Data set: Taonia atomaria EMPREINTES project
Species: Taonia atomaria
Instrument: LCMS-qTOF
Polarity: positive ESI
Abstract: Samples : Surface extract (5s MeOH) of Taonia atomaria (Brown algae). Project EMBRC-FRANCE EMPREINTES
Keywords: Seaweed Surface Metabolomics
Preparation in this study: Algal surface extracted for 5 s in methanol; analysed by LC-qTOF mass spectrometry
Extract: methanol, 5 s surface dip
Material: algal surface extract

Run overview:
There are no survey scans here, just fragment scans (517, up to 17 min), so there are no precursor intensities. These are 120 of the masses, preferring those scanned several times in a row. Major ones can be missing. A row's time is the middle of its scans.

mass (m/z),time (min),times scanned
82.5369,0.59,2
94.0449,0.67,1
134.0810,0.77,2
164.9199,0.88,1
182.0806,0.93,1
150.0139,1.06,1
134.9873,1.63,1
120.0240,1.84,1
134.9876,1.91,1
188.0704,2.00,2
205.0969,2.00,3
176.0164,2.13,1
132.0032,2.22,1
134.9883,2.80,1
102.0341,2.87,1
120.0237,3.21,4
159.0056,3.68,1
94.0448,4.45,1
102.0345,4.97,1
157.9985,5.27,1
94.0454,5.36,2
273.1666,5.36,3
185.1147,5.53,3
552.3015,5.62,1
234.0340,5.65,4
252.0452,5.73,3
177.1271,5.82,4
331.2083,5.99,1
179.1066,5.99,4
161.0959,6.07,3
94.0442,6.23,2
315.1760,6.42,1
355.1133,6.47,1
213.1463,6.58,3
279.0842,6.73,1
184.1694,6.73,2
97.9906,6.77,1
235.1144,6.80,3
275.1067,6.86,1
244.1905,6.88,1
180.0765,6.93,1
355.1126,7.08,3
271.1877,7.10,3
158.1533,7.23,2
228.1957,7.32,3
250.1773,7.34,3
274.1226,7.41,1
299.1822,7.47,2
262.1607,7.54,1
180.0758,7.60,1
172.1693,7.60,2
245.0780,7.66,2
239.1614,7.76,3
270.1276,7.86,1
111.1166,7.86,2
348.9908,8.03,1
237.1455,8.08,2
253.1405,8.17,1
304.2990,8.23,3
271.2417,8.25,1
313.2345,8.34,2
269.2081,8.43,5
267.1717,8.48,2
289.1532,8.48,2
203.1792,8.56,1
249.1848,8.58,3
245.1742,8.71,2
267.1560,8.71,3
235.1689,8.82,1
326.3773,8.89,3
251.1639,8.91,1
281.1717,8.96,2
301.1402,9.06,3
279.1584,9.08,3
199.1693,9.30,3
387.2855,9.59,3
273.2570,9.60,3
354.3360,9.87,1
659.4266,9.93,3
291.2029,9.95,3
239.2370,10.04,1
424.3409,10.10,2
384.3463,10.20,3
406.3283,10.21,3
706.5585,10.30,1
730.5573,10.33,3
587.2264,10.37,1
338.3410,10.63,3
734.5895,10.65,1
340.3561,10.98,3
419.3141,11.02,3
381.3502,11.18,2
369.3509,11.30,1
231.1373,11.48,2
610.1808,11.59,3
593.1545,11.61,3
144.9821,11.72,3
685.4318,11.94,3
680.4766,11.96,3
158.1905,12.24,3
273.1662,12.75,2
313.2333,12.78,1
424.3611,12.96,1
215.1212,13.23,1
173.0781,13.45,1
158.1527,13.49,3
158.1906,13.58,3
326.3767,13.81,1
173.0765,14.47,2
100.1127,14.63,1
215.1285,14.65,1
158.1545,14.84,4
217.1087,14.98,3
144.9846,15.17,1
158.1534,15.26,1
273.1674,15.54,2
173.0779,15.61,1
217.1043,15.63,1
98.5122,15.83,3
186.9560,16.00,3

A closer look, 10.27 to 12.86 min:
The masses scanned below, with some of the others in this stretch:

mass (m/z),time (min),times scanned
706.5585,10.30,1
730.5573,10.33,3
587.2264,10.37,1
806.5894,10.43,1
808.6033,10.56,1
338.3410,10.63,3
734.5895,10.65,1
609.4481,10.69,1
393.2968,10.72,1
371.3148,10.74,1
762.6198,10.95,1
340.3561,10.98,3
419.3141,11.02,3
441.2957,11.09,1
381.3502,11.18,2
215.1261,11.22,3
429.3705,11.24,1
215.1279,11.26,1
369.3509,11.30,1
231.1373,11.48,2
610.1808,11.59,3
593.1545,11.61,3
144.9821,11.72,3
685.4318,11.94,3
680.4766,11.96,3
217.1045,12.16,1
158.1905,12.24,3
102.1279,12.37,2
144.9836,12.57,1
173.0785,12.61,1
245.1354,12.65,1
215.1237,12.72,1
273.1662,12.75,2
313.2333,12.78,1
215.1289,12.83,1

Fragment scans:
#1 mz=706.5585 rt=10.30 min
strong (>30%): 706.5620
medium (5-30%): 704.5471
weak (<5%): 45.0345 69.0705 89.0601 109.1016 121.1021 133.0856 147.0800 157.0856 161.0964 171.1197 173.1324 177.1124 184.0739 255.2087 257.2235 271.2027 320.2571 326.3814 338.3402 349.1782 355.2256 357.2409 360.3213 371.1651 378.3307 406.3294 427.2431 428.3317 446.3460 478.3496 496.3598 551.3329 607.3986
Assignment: Tentative composition C42H76NO7+.
Peaks: 45.0345 C2H5O+; 69.0705 C5H9+; 109.1016 C8H13+; 121.1021 C9H13+; 147.0800 C10H11O+; 157.0856 C8H13O3+; 161.0964 C11H13O+; 173.1324 C13H17+; 320.2571 C20H34NO2+; 338.3402 C22H44NO+; 349.1782 C23H25O3+; 355.2256 C23H31O3+; 357.2409 C23H33O3+; 446.3460 C24H48NO6+; 478.3496 C28H48NO5+; 496.3598 C28H50NO6+; 706.5620 C42H76NO7+ (precursor)

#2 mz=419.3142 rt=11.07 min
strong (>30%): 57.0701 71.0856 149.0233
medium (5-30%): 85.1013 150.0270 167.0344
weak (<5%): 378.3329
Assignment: Putatively Diisononyl phthalate (C26H42O4, [M+H]+): CC(C)CCCCCCOC(=O)c1ccccc1C(=O)OCCCCCCC(C)C Could also be Maxacalcitol (C=C1C(=CC=C2CCCC3(C)C2CCC3C(C)OCCC(C)(C)O)CC(O)CC1O).
Peaks: 57.0701 C4H9+; 71.0856 C5H11+; 85.1013 C6H13+; 149.0233 C8H5O3+

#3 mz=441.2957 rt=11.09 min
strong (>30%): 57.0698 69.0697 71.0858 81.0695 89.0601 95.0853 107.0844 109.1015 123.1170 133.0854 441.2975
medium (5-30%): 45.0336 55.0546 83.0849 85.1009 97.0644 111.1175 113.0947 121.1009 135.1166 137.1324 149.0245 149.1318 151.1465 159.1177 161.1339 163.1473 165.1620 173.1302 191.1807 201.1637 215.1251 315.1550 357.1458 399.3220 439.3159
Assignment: Appears at about the same time as scan 2, and together they fit one molecule, C26H42O4, as [M+H]+ there and [M+Na]+ here. Tentatively Diisononyl phthalate, CC(C)CCCCCCOC(=O)c1ccccc1C(=O)OCCCCCCC(C)C or a related isomer (C26H42O4, [M+Na]+). Likely class: Benzene and substituted derivatives. This ion alone may not settle the call.
Peaks: 45.0336 C2H5O+; 55.0546 C4H7+; 57.0698 C4H9+; 69.0697 C5H9+; 71.0858 C5H11+; 81.0695 C6H9+; 83.0849 C6H11+; 85.1009 C6H13+; 95.0853 C7H11+; 97.0644 C6H9O+; 109.1015 C8H13+; 111.1175 C8H15+; 121.1009 C9H13+; 123.1170 C9H15+; 135.1166 C10H15+; 137.1324 C10H17+; 149.0245 C8H5O3+; 149.1318 C11H17+; 159.1177 C12H15+; 163.1473 C12H19+; 191.1807 C14H23+; 201.1637 C15H21+; 215.1251 C9H20NaO4+; 315.1550 C17H24NaO4+; 441.2975 C26H42NaO4+ (precursor)

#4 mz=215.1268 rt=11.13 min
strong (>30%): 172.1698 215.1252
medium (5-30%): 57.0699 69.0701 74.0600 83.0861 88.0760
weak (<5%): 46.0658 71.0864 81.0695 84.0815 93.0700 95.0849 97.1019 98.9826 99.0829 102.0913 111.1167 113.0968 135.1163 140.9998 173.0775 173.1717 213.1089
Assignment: Losses from the precursor: C5H8O4 to 83.0861, C6H10O4 to 69.0701. Low-mass fragments fit 111.1167 C8H15+, 97.1019 C7H13+, 93.0700 C7H9+, 83.0861 C6H11+, 81.0695 C6H9+, 69.0701 C5H9+, 57.0699 C4H9+.

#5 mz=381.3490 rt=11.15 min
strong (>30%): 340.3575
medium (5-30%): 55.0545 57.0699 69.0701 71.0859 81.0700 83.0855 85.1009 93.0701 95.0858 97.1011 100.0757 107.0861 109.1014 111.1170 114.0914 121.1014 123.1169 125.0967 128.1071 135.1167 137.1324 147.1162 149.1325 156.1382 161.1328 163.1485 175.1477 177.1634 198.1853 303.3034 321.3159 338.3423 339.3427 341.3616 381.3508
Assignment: Losses from the precursor: C6H6 to 303.3034. Low-mass fragments fit 163.1485 C12H19+, 161.1328 C12H17+, 149.1325 C11H17+, 137.1324 C10H17+, 135.1167 C10H15+, 123.1169 C9H15+, 121.1014 C9H13+, 111.1170 C8H15+, 109.1014 C8H13+, 107.0861 C8H11+, 97.1011 C7H13+, 95.0858 C7H11+, 93.0701 C7H9+, 85.1009 C6H13+, 83.0855 C6H11+, 81.0700 C6H9+, 71.0859 C5H11+, 69.0701 C5H9+, 57.0699 C4H9+, 55.0545 C4H7+.

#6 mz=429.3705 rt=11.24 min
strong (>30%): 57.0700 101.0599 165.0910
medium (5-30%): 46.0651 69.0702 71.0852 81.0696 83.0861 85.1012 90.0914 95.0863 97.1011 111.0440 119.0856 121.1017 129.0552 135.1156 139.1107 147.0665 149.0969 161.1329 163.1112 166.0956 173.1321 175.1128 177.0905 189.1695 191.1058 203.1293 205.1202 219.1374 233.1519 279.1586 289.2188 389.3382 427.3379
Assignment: Tentative composition C29H49O2+.
Peaks: 57.0700 C4H9+; 69.0702 C5H9+; 71.0852 C5H11+; 81.0696 C6H9+; 83.0861 C6H11+; 85.1012 C6H13+; 95.0863 C7H11+; 97.1011 C7H13+; 101.0599 C5H9O2+; 111.0440 C6H7O2+; 119.0856 C9H11+; 121.1017 C9H13+; 139.1107 C9H15O+; 149.0969 C10H13O+; 161.1329 C12H17+; 163.1112 C11H15O+; 165.0910 C10H13O2+; 173.1321 C13H17+; 175.1128 C12H15O+; 177.0905 C11H13O2+; 191.1058 C12H15O2+; 219.1374 C14H19O2+; 233.1519 C15H21O2+

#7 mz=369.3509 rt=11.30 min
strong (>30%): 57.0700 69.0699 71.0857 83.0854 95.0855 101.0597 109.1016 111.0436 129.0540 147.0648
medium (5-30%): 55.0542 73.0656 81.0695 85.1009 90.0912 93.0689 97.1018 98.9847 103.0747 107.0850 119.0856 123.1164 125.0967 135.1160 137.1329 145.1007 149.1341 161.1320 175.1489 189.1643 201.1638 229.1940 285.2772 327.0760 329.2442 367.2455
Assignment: The ion is C27H45+.
Structure candidates, most likely first: Cholesterol, CC(C)CCCC(C)C1CCC2C3CC=C4CC(O)CCC4(C)C3CCC12C as [M+H-H2O]+, p=0.06; 5-beta-cholestan-3-beta,6-beta-diol, CC(C)CCCC(C)C1CCC2C3CC(O)C4CC(O)CCC4(C)C3CCC12C as [M+H-2H2O]+, p=0.05; CC(C)CCCC(C)C1CCC2C3CCC4CC(O)CC(O)C4(C)C3CCC12C as [M+H-2H2O]+, p=0.03; something else, p=0.86
Peaks: 55.0542 C4H7+; 57.0700 C4H9+; 69.0699 C5H9+; 71.0857 C5H11+; 81.0695 C6H9+; 83.0854 C6H11+; 85.1009 C6H13+; 93.0689 C7H9+; 95.0855 C7H11+; 97.1018 C7H13+; 107.0850 C8H11+; 109.1016 C8H13+; 119.0856 C9H11+; 123.1164 C9H15+; 135.1160 C10H15+; 137.1329 C10H17+; 145.1007 C11H13+; 161.1320 C12H17+; 175.1489 C13H19+; 189.1643 C14H21+; 201.1638 C15H21+; 229.1940 C17H25+

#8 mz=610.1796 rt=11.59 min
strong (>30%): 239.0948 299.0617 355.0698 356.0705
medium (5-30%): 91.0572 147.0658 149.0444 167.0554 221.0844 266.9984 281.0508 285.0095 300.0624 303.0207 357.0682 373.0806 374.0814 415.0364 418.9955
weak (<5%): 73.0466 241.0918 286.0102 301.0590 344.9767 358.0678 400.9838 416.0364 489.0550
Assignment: Likely siloxane background ion.

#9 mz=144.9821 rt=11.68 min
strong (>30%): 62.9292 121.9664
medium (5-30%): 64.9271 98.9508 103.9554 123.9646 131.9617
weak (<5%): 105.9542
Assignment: Likely inorganic or metal-containing ion.

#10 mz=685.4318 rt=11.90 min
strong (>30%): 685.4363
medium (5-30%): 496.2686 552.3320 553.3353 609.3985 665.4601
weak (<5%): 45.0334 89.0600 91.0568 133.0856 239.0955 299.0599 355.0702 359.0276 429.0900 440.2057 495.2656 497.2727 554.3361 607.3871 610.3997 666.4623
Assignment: Tentative composition C42H63NaO4P+. This ion alone may not settle the call.

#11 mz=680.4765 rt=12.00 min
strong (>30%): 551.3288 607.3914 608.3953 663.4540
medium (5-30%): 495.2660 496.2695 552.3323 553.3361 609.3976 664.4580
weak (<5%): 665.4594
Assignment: Likely Tris(2,4-di-tert-butylphenyl)phosphate, CC(C)(C)c1ccc(OP(=O)(Oc2ccc(C(C)(C)C)cc2C(C)(C)C)Oc2ccc(C(C)(C)C)cc2C(C)(C)C)c(C(C)(C)C)c1 (C42H63O4P, [M+NH4]+).
Structure candidates for C42H63O4P [M+NH4]+, most likely first: Tris(2,4-di-tert-butylphenyl)phosphate, CC(C)(C)c1ccc(OP(=O)(Oc2ccc(C(C)(C)C)cc2C(C)(C)C)Oc2ccc(C(C)(C)C)cc2C(C)(C)C)c(C(C)(C)C)c1, p=0.80; something else, p=0.20
Peaks: 495.2660 C30H40O4P+; 551.3288 C34H48O4P+; 607.3914 C38H56O4P+; 663.4540 C42H64O4P+

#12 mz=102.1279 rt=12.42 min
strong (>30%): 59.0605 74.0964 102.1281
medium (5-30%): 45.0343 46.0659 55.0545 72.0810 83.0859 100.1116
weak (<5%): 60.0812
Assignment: Ion C6H16N+, likely [M+H]+ of C6H15N; structure open.
Structure candidates for C6H15N [M+H]+, most likely first: Triethylamine, CCN(CC)CC, p=0.21; hexylamine, CCCCCCN, p=0.18; something else, p=0.61
Peaks: 46.0659 C2H8N+; 55.0545 C4H7+; 60.0812 C3H10N+; 72.0810 C4H10N+; 74.0964 C4H12N+; 102.1281 C6H16N+ (precursor)

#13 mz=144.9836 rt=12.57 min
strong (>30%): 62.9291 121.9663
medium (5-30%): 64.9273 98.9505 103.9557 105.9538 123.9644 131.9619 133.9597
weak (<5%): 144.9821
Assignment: Likely inorganic or metal-containing ion.

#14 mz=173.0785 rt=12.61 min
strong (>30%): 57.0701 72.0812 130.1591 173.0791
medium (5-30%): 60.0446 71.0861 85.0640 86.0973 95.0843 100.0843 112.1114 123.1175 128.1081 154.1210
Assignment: Low-mass fragments fit 71.0861 C5H11+, 57.0701 C4H9+.

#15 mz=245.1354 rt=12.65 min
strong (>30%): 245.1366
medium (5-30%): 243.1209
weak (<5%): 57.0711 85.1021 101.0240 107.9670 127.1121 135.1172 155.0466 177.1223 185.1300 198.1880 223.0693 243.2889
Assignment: Low-mass fragments fit 135.1172 C10H15+, 85.1021 C6H13+, 57.0711 C4H9+.

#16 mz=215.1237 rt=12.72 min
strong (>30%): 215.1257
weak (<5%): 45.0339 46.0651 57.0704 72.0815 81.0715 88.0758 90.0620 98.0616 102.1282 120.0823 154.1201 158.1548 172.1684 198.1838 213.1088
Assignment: Low-mass fragments fit 102.1282 C6H16N+, 72.0815 C4H10N+, 57.0704 C4H9+, 46.0651 C2H8N+.

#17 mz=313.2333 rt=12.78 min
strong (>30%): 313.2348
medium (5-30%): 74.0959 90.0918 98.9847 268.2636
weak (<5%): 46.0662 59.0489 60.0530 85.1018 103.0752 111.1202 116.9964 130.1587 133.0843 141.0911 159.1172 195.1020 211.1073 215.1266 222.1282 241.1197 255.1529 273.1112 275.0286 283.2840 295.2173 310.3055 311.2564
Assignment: Low-mass fragments fit 130.1587 C8H20N+, 90.0918 C4H12NO+, 85.1018 C6H13+, 74.0959 C4H12N+, 59.0489 C3H7O+, 46.0662 C2H8N+.

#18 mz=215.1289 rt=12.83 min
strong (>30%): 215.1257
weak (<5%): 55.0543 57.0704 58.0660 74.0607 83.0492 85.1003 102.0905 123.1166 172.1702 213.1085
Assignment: Low-mass fragments fit 123.1166 C9H15+, 85.1003 C6H13+, 58.0660 C3H8N+, 57.0704 C4H9+, 55.0543 C4H7+.

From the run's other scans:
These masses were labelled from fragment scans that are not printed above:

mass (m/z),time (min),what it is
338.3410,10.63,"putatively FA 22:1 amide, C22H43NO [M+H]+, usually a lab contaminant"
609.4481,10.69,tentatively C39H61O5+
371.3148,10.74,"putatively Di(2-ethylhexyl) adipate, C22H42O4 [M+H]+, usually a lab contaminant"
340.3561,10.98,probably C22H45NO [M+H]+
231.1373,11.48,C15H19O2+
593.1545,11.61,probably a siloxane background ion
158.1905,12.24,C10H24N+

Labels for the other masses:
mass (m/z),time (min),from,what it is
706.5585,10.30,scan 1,tentatively C42H76NO7+
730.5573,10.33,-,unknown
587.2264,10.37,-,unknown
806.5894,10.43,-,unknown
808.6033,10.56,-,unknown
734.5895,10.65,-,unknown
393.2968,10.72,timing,"probably [M+Na]+ of the molecule that gives 371.3148 (putatively Di(2-ethylhexyl) adipate), usually a lab contaminant"
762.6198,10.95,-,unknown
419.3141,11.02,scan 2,"putatively Diisononyl phthalate or an isomer, C26H42O4 [M+H]+, usually a lab contaminant"
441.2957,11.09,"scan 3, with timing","probably [M+Na]+ of the molecule that gives 419.3141 (putatively Diisononyl phthalate or an isomer), usually a lab contaminant"
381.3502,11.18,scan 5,unknown
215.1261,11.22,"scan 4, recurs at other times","unknown (perhaps background, or a peak's tail)"
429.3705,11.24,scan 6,tentatively C29H49O2+
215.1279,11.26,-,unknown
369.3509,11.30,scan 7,C27H45+
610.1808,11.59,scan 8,probably a siloxane background ion
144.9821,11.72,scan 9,probably an inorganic or metal-containing ion
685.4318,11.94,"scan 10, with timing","probably [M+Na]+ of the molecule that gives 680.4766 (likely Tris(2,4-di-tert-butylphenyl)phosphate), usually a lab contaminant"
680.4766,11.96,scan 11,"likely Tris(2,4-di-tert-butylphenyl)phosphate, C42H63O4P [M+NH4]+, usually a lab contaminant"
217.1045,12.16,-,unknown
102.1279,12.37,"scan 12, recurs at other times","probably C6H15N [M+H]+ (perhaps background, or a peak's tail)"
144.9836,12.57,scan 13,probably an inorganic or metal-containing ion
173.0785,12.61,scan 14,unknown
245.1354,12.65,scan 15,unknown
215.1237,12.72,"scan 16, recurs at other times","unknown (perhaps background, or a peak's tail)"
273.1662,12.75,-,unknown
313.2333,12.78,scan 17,unknown
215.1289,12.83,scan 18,unknown

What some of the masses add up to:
- At 10.74 min, 2 masses probably come from one molecule, putatively Di(2-ethylhexyl) adipate (C22H42O4), usually a lab contaminant: 371.3148 [M+H]+ and 393.2968 [M+Na]+.
- At 11.02 min, 2 masses probably come from one molecule, putatively Diisononyl phthalate or an isomer (C26H42O4), usually a lab contaminant: 419.3141 [M+H]+ and 441.2957 [M+Na]+.
- At 11.96 min, 2 masses probably come from one molecule, likely Tris(2,4-di-tert-butylphenyl)phosphate (C42H63O4P), usually a lab contaminant: 680.4766 [M+NH4]+ and 685.4318 [M+Na]+.